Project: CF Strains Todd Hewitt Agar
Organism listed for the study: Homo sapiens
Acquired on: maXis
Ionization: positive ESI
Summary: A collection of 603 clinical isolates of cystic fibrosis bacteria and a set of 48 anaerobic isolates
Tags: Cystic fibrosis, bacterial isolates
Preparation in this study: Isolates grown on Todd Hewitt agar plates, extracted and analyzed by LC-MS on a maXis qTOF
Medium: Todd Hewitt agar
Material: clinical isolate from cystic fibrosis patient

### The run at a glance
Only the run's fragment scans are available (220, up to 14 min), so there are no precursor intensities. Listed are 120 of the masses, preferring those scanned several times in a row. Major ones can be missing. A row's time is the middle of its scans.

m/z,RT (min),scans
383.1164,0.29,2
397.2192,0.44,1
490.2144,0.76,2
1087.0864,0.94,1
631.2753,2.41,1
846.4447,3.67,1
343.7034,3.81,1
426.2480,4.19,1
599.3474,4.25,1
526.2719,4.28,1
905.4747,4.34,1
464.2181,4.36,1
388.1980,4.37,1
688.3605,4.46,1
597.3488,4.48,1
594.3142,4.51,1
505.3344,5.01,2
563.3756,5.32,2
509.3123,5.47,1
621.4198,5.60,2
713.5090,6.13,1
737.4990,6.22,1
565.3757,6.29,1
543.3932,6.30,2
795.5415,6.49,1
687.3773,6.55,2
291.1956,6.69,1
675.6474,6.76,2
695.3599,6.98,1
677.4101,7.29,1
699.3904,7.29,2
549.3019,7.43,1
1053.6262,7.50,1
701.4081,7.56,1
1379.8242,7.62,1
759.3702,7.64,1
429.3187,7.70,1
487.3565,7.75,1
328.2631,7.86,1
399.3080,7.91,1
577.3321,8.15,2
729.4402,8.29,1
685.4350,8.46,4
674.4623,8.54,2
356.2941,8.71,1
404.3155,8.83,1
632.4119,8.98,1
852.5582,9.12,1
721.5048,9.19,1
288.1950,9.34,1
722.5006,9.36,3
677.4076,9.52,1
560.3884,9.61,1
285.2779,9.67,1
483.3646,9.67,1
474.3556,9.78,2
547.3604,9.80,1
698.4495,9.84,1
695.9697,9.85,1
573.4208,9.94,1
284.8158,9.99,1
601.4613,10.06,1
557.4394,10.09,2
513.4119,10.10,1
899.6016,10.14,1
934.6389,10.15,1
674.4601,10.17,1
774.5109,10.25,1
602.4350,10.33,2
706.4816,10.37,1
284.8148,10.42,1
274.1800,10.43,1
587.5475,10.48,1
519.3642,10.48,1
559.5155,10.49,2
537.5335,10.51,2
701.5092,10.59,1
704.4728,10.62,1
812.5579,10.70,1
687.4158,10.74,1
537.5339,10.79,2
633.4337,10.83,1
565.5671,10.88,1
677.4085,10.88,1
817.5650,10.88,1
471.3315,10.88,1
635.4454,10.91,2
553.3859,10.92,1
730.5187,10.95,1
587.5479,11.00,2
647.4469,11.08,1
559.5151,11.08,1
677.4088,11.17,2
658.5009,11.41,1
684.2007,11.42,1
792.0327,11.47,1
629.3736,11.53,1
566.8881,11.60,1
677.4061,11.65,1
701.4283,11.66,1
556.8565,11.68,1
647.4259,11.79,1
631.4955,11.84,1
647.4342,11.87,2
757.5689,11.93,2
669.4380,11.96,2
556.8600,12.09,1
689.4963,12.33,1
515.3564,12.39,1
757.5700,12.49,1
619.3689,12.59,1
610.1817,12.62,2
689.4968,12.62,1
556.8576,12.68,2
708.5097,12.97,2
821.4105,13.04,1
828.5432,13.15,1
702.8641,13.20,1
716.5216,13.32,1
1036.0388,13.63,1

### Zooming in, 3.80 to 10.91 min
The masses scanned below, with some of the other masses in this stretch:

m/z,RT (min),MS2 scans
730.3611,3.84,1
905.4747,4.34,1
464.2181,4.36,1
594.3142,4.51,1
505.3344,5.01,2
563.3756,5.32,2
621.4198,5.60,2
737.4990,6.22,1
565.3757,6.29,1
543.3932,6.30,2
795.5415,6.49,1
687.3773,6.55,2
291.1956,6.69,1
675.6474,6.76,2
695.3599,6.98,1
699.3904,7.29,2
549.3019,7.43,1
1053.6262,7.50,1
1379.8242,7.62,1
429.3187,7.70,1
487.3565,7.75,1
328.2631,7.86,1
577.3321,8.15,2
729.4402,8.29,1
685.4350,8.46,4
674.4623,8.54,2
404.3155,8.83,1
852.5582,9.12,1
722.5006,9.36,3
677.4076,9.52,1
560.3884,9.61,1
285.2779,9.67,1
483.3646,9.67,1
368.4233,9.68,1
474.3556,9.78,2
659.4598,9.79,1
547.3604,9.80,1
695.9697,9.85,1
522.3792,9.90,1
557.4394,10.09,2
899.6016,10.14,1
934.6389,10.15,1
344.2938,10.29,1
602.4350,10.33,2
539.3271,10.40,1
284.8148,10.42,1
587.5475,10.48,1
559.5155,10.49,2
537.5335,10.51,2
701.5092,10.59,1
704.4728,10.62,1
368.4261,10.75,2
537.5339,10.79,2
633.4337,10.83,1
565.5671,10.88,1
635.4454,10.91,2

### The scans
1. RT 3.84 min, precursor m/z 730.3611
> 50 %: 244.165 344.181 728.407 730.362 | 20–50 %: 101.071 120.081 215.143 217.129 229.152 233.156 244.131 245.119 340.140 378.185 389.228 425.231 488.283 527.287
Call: Fragments with one fitting formula: 120.081 C8H10N+, 101.071 C4H9N2O+. Commonly read as 120.081 (phenylalanine immonium), though other structures fit. Formula: undetermined. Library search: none.

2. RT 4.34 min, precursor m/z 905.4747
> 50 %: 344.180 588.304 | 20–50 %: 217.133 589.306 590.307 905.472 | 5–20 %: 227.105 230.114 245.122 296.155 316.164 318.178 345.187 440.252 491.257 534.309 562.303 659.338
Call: Tentatively CC(NC(=O)C(NC(=O)C(N)Cc1ccccc1)C(C)C)C(=O)N1CCCC1C(=O)NC(Cc1ccccc1)C(=O)N1CCCC1C(=O)NC(CCC(=O)O)C(=O)NC(C(=O)O)C(C)C or a related isomer (C46H64N8O11, [M+H]+). Likely class: Carboxylic acids and derivatives.
Peaks:
- m/z 217.133 C13H17N2O+
- m/z 296.155 C9H22N5O6+
- m/z 316.164 C17H22N3O3+
- m/z 905.472 C46H65N8O11+ precursor

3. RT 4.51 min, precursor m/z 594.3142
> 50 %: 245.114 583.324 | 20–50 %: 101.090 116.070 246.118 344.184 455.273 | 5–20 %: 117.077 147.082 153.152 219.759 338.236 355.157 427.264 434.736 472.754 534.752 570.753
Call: Fragments with one fitting formula: 116.070 C5H10NO2+. Formula: undetermined. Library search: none.

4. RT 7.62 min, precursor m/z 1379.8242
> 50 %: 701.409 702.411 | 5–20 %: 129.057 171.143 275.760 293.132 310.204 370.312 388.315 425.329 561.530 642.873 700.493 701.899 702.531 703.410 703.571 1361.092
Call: Ion formula probably C68H124NaO26+. Another ion of the same compound would help confirm this. Some main peaks are unassigned, so the spectrum may be mixed.

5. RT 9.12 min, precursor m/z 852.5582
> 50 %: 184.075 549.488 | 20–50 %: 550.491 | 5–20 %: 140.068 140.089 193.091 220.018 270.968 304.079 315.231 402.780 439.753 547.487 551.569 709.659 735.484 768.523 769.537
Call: Ion formula probably C43H83NO13P+.
Peaks:
- m/z 315.231 C21H31O2+
- m/z 549.488 C35H65O4+

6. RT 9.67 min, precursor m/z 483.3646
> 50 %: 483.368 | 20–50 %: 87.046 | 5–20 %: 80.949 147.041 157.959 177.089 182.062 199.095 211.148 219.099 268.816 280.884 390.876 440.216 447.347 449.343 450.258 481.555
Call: Ion formula probably C26H52NaO6+. Another ion of the same compound would help confirm this.

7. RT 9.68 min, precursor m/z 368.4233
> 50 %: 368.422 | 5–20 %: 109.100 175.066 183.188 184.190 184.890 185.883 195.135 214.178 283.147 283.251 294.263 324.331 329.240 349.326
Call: Ion formula probably C25H54N+. A better scan would help confirm this.

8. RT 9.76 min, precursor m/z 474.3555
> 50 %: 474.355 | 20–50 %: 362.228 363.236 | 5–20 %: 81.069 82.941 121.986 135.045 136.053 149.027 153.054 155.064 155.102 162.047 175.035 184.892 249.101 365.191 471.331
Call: Ion formula probably C29H48NO4+. A better scan would help confirm this.

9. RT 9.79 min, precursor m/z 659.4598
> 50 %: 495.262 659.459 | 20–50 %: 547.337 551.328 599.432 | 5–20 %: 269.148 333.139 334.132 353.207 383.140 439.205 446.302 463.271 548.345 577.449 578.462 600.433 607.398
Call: Ion formula probably C36H64N2NaO7+. A better scan would help confirm this.

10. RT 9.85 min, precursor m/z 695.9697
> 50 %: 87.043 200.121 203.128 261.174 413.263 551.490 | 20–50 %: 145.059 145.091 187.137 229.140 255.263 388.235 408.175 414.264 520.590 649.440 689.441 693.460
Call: Fragments with one fitting formula: 145.059 C5H9N2O3+, 87.043 C4H7O2+. Formula: undetermined. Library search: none.

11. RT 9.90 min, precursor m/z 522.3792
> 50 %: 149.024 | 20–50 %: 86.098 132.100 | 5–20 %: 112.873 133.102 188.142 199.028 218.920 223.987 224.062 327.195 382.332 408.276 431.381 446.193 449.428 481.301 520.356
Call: Ion formula probably C30H52NO6+.

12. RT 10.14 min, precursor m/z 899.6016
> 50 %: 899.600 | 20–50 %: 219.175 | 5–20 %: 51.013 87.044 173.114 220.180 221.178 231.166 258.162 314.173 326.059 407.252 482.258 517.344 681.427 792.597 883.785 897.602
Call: Ion formula probably C56H83O9+. Another ion of the same compound would help confirm this.

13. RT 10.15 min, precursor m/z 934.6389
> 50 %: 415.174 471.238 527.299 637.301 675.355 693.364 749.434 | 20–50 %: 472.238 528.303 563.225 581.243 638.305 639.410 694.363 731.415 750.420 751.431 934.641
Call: Ion formula probably C56H88NO10+. Another ion of the same compound would help confirm this.
Peaks:
- m/z 415.174 C23H27O7+
- m/z 471.238 C27H35O7+
- m/z 527.299 C31H43O7+
- m/z 637.301 C36H45O10+
- m/z 639.410 C35H59O10+
- m/z 693.364 C40H53O10+
- m/z 750.420 C43H60NO10+
- m/z 934.641 C56H88NO10+ precursor

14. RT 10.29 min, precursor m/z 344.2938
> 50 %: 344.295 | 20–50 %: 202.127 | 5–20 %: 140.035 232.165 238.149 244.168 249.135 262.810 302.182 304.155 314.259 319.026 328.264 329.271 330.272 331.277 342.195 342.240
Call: Ion formula probably C23H38NO+. A better scan would help confirm this.

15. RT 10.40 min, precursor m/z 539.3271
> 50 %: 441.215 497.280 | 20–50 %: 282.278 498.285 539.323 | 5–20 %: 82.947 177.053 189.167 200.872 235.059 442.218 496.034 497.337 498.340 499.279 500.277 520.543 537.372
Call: Likely formula C31H49O4P ([M+Na]+, ion C31H49NaO4P+). Likely class: Organic phosphoric acids and derivatives. Another ion of the same compound would help confirm this.
Peaks:
- m/z 441.215 C24H35NaO4P+ (loss of C7H14)
- m/z 497.280 C28H43NaO4P+ (loss of C3H6)
- m/z 539.323 C31H49NaO4P+ precursor

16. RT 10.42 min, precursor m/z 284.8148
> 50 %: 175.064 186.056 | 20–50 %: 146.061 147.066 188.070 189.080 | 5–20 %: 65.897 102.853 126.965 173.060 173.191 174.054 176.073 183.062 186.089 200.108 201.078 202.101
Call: Formula: undetermined. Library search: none.

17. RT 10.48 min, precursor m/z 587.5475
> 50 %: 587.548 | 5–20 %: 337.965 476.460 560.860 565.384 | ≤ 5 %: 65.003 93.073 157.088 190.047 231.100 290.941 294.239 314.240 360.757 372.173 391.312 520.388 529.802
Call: Ion formula probably C36H72N2NaO2+. Another ion of the same compound would help confirm this.

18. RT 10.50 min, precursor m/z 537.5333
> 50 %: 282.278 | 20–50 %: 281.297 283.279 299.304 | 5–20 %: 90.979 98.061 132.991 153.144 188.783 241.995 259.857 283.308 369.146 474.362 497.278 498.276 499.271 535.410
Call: Ion formula probably C34H69N2O2+. A better scan would help confirm this.
Structure candidates for C34H68N2O2 [M+H]+, most likely first:
- 15% N-[2-(hexadecanoylamino)ethyl]hexadecanamide, CCCCCCCCCCCCCCCC(=O)NCCNC(=O)CCCCCCCCCCCCCCC
- 3% 2-hexyl-N-[2-(2-hexyldecanoylamino)ethyl]decanamide, CCCCCCCCC(CCCCCC)C(=O)NCCNC(=O)C(CCCCCC)CCCCCCCC
- 82% none of these
Peaks:
- m/z 98.061 C5H8NO+
- m/z 282.278 C18H36NO+
- m/z 283.308 C18H39N2+
- m/z 299.304 C18H39N2O+

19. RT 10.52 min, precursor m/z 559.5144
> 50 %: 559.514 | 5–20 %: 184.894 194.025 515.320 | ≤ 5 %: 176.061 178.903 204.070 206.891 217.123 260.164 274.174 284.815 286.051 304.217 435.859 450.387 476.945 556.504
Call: Ion formula probably C34H68N2NaO2+. Another ion of the same compound would help confirm this.

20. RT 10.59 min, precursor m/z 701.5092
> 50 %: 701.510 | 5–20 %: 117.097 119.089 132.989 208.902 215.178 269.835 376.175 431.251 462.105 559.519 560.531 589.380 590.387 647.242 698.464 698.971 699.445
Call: Ion formula probably C39H74O8P+. Another ion of the same compound would help confirm this.

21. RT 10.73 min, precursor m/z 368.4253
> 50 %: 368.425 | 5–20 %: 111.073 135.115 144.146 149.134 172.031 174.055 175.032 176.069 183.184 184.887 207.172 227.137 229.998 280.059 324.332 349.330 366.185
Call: Composition C25H54N+; not identified further. A better scan would help confirm this.

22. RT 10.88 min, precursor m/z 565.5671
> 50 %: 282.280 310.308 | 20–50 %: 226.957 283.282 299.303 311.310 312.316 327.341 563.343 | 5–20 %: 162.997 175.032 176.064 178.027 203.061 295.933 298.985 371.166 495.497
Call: Ion formula probably C36H73N2O2+. Some main peaks are unassigned, so the spectrum may be mixed.

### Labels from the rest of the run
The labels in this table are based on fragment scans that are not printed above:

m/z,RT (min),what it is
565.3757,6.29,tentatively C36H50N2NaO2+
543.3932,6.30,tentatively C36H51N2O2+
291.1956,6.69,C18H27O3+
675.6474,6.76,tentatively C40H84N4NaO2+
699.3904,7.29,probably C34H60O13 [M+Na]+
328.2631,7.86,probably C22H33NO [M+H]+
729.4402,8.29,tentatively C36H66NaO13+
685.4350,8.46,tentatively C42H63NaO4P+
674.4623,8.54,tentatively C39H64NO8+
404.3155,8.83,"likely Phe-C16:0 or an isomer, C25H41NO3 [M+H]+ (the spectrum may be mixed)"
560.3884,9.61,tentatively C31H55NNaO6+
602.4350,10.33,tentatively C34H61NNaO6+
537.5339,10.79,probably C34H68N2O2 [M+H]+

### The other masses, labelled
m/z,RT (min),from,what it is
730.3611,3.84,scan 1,unassigned
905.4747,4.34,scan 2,"tentatively CC(NC(=O)C(NC(=O)C(N)Cc1ccccc1)C(C)C)C(=O)N1CCCC1C(=O)NC(Cc1ccccc1)C(=O)N1CCCC1C(=O)NC(CCC(=O)O)C(=O)NC(C(=O)O)C(C)C or an isomer, C46H64N8O11 [M+H]+"
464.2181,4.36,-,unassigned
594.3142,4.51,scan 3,unassigned
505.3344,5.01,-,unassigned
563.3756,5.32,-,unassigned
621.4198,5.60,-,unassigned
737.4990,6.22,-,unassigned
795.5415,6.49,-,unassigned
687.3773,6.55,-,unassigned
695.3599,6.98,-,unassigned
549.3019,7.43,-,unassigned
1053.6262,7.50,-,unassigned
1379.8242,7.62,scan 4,tentatively C68H124NaO26+ (the spectrum may be mixed)
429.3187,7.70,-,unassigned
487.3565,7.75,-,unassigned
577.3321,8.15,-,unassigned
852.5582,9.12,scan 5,tentatively C43H83NO13P+
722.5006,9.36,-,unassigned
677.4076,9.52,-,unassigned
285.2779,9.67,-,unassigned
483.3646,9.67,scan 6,tentatively C26H52NaO6+
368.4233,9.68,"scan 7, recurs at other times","tentatively C25H54N+ (perhaps background, or a peak's tail)"
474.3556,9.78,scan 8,tentatively C29H48NO4+
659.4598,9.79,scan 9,tentatively C36H64N2NaO7+
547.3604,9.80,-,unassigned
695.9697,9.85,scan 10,unassigned
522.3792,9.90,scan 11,tentatively C30H52NO6+
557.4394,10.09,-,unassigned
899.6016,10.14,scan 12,tentatively C56H83O9+
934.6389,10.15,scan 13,tentatively C56H88NO10+
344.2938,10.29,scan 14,tentatively C23H38NO+
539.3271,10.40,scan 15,probably C31H49O4P [M+Na]+
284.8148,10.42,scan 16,unassigned
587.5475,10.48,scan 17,tentatively C36H72N2NaO2+
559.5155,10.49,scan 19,tentatively C34H68N2NaO2+
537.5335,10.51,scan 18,tentatively C34H69N2O2+
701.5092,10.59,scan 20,tentatively C39H74O8P+
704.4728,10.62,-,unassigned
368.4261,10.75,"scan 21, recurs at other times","probably C25H54N+ (perhaps background, or a peak's tail)"
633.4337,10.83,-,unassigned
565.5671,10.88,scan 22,tentatively C36H73N2O2+ (the spectrum may be mixed)
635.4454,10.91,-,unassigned